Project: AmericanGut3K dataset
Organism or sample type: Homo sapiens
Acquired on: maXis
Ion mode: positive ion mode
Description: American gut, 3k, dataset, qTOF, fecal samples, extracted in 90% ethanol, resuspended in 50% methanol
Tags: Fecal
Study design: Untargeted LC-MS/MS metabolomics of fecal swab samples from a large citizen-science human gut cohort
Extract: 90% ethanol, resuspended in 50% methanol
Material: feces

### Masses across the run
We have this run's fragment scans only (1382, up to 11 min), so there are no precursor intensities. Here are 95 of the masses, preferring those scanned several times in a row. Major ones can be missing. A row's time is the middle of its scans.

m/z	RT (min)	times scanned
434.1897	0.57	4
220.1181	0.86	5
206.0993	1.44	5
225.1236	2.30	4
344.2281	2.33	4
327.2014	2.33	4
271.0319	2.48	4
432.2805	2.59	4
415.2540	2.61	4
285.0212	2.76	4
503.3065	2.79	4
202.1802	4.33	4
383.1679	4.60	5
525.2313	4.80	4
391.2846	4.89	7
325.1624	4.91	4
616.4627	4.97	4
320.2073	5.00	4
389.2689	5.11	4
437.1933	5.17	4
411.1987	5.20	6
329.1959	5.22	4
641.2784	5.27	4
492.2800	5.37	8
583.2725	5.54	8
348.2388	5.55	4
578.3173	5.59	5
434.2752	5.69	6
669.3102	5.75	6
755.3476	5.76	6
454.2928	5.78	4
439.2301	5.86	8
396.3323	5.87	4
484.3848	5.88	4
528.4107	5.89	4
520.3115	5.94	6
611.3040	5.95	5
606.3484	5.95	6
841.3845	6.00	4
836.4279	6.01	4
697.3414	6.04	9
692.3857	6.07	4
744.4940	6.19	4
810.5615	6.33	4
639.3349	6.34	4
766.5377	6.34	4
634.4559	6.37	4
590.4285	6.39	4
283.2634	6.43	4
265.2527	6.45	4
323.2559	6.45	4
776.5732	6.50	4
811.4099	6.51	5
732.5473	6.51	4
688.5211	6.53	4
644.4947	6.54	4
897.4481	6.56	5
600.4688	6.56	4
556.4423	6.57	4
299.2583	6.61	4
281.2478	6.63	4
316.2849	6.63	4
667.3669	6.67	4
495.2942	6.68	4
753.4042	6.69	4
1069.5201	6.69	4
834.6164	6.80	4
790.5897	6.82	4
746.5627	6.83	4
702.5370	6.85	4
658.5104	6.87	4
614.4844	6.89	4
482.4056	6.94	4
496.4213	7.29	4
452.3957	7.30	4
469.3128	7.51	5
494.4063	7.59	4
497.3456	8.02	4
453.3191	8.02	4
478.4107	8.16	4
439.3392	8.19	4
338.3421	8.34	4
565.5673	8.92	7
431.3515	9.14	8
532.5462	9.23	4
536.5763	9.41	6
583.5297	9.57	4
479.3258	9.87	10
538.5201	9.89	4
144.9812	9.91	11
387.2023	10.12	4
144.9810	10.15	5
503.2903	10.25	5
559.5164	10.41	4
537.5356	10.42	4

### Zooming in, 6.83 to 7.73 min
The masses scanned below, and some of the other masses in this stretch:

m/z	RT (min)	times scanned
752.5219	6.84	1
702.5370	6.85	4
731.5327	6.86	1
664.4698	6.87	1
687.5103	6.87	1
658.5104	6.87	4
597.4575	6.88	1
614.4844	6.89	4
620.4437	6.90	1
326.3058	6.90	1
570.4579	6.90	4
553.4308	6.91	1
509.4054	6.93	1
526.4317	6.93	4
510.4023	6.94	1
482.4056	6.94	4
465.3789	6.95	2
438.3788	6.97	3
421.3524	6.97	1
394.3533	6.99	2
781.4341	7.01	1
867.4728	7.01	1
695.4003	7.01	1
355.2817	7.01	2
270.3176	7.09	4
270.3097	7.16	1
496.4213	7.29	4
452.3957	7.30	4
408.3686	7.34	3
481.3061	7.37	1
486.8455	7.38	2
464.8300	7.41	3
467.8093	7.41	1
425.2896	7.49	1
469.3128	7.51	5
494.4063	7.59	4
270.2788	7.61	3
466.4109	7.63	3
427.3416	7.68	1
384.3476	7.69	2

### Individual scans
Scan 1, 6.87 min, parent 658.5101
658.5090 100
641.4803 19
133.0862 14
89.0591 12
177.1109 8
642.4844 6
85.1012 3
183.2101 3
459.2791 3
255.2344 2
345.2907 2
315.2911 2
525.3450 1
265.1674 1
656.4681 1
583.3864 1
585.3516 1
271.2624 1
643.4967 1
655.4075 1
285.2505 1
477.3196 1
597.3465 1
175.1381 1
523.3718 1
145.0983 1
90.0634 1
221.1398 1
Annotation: [M+NH4]+ of C33H68O11; a weak lead is C13-Alcohol-10-ethoxylate, CCCCCCCCCCCCCOCCOCCOCCOCCOCCOCCOCCOCCOCCOCCO or something close to it. Class: Organooxygen compounds.
Ranked candidates for C33H68O11 [M+NH4]+:
C13-Alcohol-10-ethoxylate, CCCCCCCCCCCCCOCCOCCOCCOCCOCCOCCOCCOCCOCCOCCO 0.40
CC(C)CCCCCCCCCCOCCOCCOCCOCCOCCOCCOCCOCCOCCOCCO 0.07
other 0.53
Fragment ions:
85.1012 = C6H13+
89.0591 = C4H9O2+
133.0862 = C6H13O3+
177.1109 = C8H17O4+
183.2101 = C13H27+
271.2624 = C17H35O2+
459.2791 = C20H43O11+
641.4803 = C33H69O11+ loss of NH3
658.5090 = C33H72NO11+ (precursor)

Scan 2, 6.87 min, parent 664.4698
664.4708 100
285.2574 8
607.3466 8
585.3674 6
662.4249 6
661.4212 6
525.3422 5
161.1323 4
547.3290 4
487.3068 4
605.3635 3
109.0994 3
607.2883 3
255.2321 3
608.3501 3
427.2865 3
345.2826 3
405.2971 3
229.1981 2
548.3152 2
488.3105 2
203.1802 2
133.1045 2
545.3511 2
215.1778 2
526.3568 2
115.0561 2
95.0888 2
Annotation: Low-mass fragments fit 161.1323 C12H17+.

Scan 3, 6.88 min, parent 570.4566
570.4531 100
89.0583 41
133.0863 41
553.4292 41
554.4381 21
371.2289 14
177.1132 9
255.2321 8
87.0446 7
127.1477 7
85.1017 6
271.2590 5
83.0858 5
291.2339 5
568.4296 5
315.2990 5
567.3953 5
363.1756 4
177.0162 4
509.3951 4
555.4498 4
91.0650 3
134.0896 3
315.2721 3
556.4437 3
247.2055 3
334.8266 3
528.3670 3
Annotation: C29H64NO9+; most likely C29H60O9 as [M+NH4]+. No structure assigned. A better scan would help confirm this.
Fragment ions:
83.0858 = C6H11+
85.1017 = C6H13+
87.0446 = C4H7O2+
127.1477 = C9H19+
133.0863 = C6H13O3+
247.2055 = C17H27O+
255.2321 = C16H31O2+
371.2289 = C16H35O9+
553.4292 = C29H61O9+ loss of NH3
570.4531 = C29H64NO9+ (precursor)

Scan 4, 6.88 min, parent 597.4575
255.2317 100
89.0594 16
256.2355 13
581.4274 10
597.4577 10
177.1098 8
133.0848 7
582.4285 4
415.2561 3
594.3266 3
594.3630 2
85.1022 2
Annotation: Tentative composition C31H65O10+. A better scan would help confirm this.
Ranked candidates for C31H64O10 [M+H]+:
CCCCCCCCCCCCCOCCOCCOCCOCCOCCOCCOCCOCCOCCO 0.11
COCCCCCCC(OC)C(CCCCCCCCOCCOCCOCCOCCOCCOCCO)OC 0.08
CCCCCCCC(CCCCC)OCCOCCOCCOCCOCCOCCOCCOCCOCCO 0.03
other 0.78
Fragment ions:
89.0594 = C4H9O2+
133.0848 = C6H13O3+
255.2317 = C16H31O2+
581.4274 = C30H61O10+ loss of CH4
597.4577 = C31H65O10+ (precursor)

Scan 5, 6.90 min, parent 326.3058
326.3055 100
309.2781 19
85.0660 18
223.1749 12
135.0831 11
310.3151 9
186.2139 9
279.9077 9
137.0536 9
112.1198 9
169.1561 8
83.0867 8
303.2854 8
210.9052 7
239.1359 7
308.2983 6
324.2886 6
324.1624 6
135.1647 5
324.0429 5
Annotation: Ion formula C20H40NO2+; adduct and structure open.

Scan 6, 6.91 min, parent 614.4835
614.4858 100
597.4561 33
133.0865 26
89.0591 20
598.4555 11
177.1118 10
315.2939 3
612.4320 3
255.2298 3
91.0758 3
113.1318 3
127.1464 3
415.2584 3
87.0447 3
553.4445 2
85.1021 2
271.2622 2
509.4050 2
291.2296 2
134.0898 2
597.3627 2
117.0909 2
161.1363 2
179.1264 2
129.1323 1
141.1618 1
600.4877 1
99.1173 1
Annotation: [M+NH4]+ of C31H64O10; a weak lead is CCCCCCCCCCCCCOCCOCCOCCOCCOCCOCCOCCOCCOCCO or something close to it. Class: Organooxygen compounds.
Ranked candidates for C31H64O10 [M+NH4]+:
CCCCCCCCCCCCCOCCOCCOCCOCCOCCOCCOCCOCCOCCO 0.37
CC(C)CCCCCCCCCCOCCOCCOCCOCCOCCOCCOCCOCCOCCO 0.06
CCCCCCCCCCC(C)COCCOCCOCCOCCOCCOCCOCCOCCOCCO 0.04
other 0.53
Fragment ions:
87.0447 = C4H7O2+
89.0591 = C4H9O2+
91.0758 = C4H11O2+
99.1173 = C7H15+
113.1318 = C8H17+
117.0909 = C6H13O2+
133.0865 = C6H13O3+
177.1118 = C8H17O4+
179.1264 = C8H19O4+
255.2298 = C16H31O2+
271.2622 = C17H35O2+
291.2296 = C19H31O2+
509.4050 = C27H57O8+
597.4561 = C31H65O10+ loss of NH3
614.4858 = C31H68NO10+ (precursor)

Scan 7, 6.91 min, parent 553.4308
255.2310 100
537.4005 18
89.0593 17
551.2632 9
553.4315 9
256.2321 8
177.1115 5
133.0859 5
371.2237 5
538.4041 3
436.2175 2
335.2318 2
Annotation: Elutes with scan 3, and together they fit one molecule, C29H60O9, as [M+NH4]+ there and [M+H]+ here. The ion is then C29H61O9+.
Ranked candidates for C29H60O9 [M+H]+:
CCCCCCCCCCCCCOCCOCCOCCOCCOCCOCCOCCOCCO 0.42
other 0.58
Fragment ions:
89.0593 = C4H9O2+
133.0859 = C6H13O3+
177.1115 = C8H17O4+
255.2310 = C16H31O2+
537.4005 = C28H57O9+ loss of CH4
553.4315 = C29H61O9+ (precursor)

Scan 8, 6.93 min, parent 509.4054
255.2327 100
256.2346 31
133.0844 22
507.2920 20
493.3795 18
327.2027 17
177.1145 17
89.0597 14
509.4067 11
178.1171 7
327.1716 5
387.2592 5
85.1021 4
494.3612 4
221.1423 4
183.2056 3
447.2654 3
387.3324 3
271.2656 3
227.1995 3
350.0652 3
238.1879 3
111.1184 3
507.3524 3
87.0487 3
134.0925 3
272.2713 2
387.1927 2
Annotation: Tentative composition C27H57O8+. A better scan would help confirm this.
Ranked candidates for C27H56O8 [M+H]+:
CCCCCCCCCCCCCOCCOCCOCCOCCOCCOCCOCCO 0.05
CCCCCCCC(CCCCC)OCCOCCOCCOCCOCCOCCOCCO 0.03
CCCCC(CCCC)(CCCC)OCCOCCOCCOCCOCCOCCOCCO 0.03
CC(C)CCCCCCCCCCOCCOCCOCCOCCOCCOCCOCCO 0.03
CCCCCCCCC(CCCC)OCCOCCOCCOCCOCCOCCOCCO 0.03
other 0.83
Fragment ions:
255.2327 = C16H31O2+
327.2027 = C14H31O8+
509.4067 = C27H57O8+ (precursor)

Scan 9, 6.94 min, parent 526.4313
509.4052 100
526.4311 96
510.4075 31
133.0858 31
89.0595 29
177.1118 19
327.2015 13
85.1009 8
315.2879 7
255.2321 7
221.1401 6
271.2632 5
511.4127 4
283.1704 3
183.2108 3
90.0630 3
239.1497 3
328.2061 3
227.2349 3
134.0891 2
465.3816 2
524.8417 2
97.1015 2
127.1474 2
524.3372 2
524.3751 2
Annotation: C27H60NO8+; most likely C27H56O8 as [M+NH4]+. No structure assigned. Class: Organooxygen compounds.
Ranked candidates for C27H56O8 [M+NH4]+:
CCCCCCCCCCCCCOCCOCCOCCOCCOCCOCCOCCO 0.23
CC(C)CCCCCCCCCCOCCOCCOCCOCCOCCOCCOCCO 0.16
other 0.61
Fragment ions:
85.1009 = C6H13+
255.2321 = C16H31O2+
271.2632 = C17H35O2+
327.2015 = C14H31O8+
509.4052 = C27H57O8+ loss of NH3
526.4311 = C27H60NO8+ (precursor)

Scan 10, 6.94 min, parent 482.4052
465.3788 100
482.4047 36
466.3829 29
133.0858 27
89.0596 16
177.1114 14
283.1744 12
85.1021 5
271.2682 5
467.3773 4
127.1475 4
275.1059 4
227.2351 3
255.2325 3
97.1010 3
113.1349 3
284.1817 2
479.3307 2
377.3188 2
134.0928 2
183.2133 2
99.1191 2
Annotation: C25H56NO7+; most likely C25H52O7 as [M+NH4]+. No structure assigned. Class: Organooxygen compounds.
Ranked candidates for C25H52O7 [M+NH4]+:
CCCCCCCCCCCCCOCCOCCOCCOCCOCCOCCO 0.33
CC(C)CCCCCCCCCCOCCOCCOCCOCCOCCOCCO 0.15
other 0.52
Fragment ions:
283.1744 = C12H27O7+
465.3788 = C25H53O7+ loss of NH3
482.4047 = C25H56NO7+ (precursor)

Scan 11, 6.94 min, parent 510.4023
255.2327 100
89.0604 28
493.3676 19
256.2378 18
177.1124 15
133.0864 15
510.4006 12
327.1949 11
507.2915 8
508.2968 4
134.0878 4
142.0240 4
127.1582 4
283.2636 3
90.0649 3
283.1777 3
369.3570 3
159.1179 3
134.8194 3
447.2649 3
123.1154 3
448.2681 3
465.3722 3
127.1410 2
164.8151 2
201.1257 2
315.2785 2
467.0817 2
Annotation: C26H56NO8+; most likely C26H52O8 as [M+NH4]+. No structure assigned. A better scan would help confirm this.
Ranked candidates for C26H52O8 [M+NH4]+:
CCCCCCCCCCCCCC(=O)OCCOCCOCCOCCOCCOCCO 0.42
other 0.58
Fragment ions:
89.0604 = C4H9O2+
133.0864 = C6H13O3+
177.1124 = C8H17O4+
255.2327 = C16H31O2+
510.4006 = C26H56NO8+ (precursor)

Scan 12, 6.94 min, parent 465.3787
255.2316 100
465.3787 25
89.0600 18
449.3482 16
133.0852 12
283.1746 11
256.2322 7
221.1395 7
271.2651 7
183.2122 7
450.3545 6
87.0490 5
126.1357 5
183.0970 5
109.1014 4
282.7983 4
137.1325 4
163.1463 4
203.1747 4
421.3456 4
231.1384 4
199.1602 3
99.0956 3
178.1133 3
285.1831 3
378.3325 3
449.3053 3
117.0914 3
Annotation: Appears at about the same time as scan 10, and together they fit one molecule, C25H52O7, as [M+NH4]+ there and [M+H]+ here. That would make the ion C25H53O7+.
Ranked candidates for C25H52O7 [M+H]+:
CCCCCCCCCCCCCOCCOCCOCCOCCOCCOCCO 0.10
CC(C)CCCCCCCCCCOCCOCCOCCOCCOCCOCCO 0.05
other 0.85
Fragment ions:
109.1014 = C8H13+
255.2316 = C16H31O2+
283.1746 = C12H27O7+
449.3482 = C24H49O7+ loss of CH4
465.3787 = C25H53O7+ (precursor)

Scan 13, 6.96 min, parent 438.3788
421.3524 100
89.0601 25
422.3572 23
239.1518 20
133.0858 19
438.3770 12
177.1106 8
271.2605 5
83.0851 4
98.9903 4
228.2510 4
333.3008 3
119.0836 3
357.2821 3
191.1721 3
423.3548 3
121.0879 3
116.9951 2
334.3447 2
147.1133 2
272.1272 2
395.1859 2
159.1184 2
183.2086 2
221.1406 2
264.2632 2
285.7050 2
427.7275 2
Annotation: C23H52NO6+; most likely C23H48O6 as [M+NH4]+. No structure assigned. Class: Organooxygen compounds.
Ranked candidates for C23H48O6 [M+NH4]+:
2-[2-[2-[2-(2-tridecoxyethoxy)ethoxy]ethoxy]ethoxy]ethanol, CCCCCCCCCCCCCOCCOCCOCCOCCOCCO 0.37
CCCCCCCCCCC(C)COCCOCCOCCOCCOCCO (in silico) 0.03
other 0.60
Fragment ions:
83.0851 = C6H11+
421.3524 = C23H49O6+ loss of NH3
438.3770 = C23H52NO6+ (precursor)

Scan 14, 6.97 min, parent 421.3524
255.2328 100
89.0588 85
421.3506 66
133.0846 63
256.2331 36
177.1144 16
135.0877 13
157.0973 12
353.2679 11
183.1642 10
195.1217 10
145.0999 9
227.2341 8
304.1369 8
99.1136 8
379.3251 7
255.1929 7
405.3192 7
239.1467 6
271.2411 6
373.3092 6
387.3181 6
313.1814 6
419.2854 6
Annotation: Appears at about the same time as scan 13, and together they fit one molecule, C23H48O6, as [M+NH4]+ there and [M+H]+ here. The ion is then C23H49O6+.

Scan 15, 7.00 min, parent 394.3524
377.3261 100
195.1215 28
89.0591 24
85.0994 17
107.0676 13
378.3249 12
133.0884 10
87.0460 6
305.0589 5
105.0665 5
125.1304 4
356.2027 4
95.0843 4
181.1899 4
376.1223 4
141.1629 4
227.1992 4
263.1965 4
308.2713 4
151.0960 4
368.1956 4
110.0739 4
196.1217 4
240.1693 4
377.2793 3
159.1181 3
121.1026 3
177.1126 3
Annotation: C21H48NO5+; most likely C21H44O5 as [M+NH4]+. No structure assigned. Class: Organooxygen compounds.
Ranked candidates for C21H44O5 [M+NH4]+:
2-[2-[2-(2-tridecoxyethoxy)ethoxy]ethoxy]ethanol, CCCCCCCCCCCCCOCCOCCOCCOCCO 0.24
2-[2-[2-[2-(11-methyldodecoxy)ethoxy]ethoxy]ethoxy]ethanol, CC(C)CCCCCCCCCCOCCOCCOCCOCCO 0.10
CCCCCCCCCC(C)CCOCCOCCOCCOCCO (in silico) 0.03
other 0.63
Fragment ions:
95.0843 = C7H11+
195.1215 = C8H19O5+
377.3261 = C21H45O5+ loss of NH3

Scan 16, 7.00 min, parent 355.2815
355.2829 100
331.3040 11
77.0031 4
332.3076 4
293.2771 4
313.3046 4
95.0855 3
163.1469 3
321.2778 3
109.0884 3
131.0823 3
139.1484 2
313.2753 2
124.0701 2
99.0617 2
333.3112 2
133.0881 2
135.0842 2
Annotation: Low-mass fragments fit 139.1484 C10H19+, 95.0855 C7H11+.

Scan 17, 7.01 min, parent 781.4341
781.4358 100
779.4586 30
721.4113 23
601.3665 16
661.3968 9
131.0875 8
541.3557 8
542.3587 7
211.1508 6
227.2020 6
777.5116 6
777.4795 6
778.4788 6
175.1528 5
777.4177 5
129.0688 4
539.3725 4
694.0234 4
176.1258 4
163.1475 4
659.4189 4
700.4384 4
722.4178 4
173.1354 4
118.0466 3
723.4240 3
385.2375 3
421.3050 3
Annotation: Tentative composition C39H66NaO14+. A better scan would help confirm this.

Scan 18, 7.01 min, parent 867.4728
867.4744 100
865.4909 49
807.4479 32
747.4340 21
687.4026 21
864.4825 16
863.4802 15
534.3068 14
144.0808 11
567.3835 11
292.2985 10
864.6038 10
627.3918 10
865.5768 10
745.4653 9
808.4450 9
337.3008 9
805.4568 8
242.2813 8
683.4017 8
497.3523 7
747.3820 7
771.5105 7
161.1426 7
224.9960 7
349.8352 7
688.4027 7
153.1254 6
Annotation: Mass differences fit C2H4O2 to 807.4479. Low-mass fragments fit 144.0808 C10H10N+.

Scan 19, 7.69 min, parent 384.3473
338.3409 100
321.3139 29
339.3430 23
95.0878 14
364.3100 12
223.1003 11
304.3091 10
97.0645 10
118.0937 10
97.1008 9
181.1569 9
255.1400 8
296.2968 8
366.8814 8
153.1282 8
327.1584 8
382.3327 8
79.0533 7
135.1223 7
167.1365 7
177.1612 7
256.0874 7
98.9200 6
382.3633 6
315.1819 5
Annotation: Ion formula C23H46NO3+; adduct and structure open.
Fragment ions:
79.0533 = C6H7+
97.0645 = C6H9O+
97.1008 = C7H13+
321.3139 = C22H41O+ loss of CH5NO2
338.3409 = C22H44NO+ loss of CH2O2

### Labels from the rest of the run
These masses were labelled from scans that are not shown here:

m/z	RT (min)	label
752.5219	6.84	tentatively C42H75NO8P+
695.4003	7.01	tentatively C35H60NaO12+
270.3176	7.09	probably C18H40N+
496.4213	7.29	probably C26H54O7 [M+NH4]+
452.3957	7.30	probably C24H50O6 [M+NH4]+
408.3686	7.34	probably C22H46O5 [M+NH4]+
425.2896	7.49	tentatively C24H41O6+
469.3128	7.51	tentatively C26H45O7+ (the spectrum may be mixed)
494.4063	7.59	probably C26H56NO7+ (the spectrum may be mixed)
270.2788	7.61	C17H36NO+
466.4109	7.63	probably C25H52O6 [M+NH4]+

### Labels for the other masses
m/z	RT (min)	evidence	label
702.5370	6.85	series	likely an ethoxylated polymer, one of a series with steps of C2H4O
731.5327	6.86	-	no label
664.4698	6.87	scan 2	no label
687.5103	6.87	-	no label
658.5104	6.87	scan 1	tentatively C13-Alcohol-10-ethoxylate or an isomer, C33H68O11 [M+NH4]+, usually a lab contaminant
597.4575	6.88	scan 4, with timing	probably [M+H]+ of the molecule that gives 614.4844 (tentatively CCCCCCCCCCCCCOCCOCCOCCOCCOCCOCCOCCOCCOCCO or an isomer), usually a lab contaminant
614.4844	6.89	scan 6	tentatively CCCCCCCCCCCCCOCCOCCOCCOCCOCCOCCOCCOCCOCCO or an isomer, C31H64O10 [M+NH4]+, usually a lab contaminant
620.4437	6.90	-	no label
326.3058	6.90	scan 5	probably C20H40NO2+
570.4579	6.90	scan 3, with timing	probably [M+NH4]+ of the molecule that gives 553.4308 (C29H60O9), in a PEG-type series, so probably a contaminant
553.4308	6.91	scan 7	probably C29H60O9 [M+H]+, in a PEG-type series, so probably a contaminant
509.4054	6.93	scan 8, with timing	probably [M+H]+ of the molecule that gives 526.4317 (C27H56O8), in a PEG-type series, so probably a contaminant
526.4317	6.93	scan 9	probably C27H56O8 [M+NH4]+, in a PEG-type series, so probably a contaminant
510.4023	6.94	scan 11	probably C26H52O8 [M+NH4]+
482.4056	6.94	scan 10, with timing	probably [M+NH4]+ of the molecule that gives 465.3789 (C25H52O7), in a PEG-type series, so probably a contaminant
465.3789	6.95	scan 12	probably C25H52O7 [M+H]+, in a PEG-type series, so probably a contaminant
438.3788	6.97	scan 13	probably C23H48O6 [M+NH4]+, in a PEG-type series, so probably a contaminant
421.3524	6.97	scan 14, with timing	probably [M+H]+ of the molecule that gives 438.3788 (C23H48O6), in a PEG-type series, so probably a contaminant
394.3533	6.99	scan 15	probably C21H44O5 [M+NH4]+, in a PEG-type series, so probably a contaminant
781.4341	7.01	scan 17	tentatively C39H66NaO14+
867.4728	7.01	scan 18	no label
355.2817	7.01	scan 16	no label
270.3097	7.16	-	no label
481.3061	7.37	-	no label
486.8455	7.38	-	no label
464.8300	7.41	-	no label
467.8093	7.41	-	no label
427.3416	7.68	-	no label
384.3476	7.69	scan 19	C23H46NO3+

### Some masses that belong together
- At 6.89 min, 2 masses probably come from one molecule, tentatively CCCCCCCCCCCCCOCCOCCOCCOCCOCCOCCOCCOCCOCCO or an isomer (C31H64O10), usually a lab contaminant: 614.4844 [M+NH4]+ and 597.4575 [M+H]+.
- At 6.91 min, 2 masses probably come from one molecule, C29H60O9, in a PEG-type series, so probably a contaminant: 553.4308 [M+H]+ and 570.4579 [M+NH4]+.
- At 6.93 min, 2 masses probably come from one molecule, C27H56O8, in a PEG-type series, so probably a contaminant: 526.4317 [M+NH4]+ and 509.4054 [M+H]+.
- At 6.95 min, 2 masses probably come from one molecule, C25H52O7, in a PEG-type series, so probably a contaminant: 465.3789 [M+H]+ and 482.4056 [M+NH4]+.
- At 6.97 min, 2 masses probably come from one molecule, C23H48O6, in a PEG-type series, so probably a contaminant: 438.3788 [M+NH4]+ and 421.3524 [M+H]+.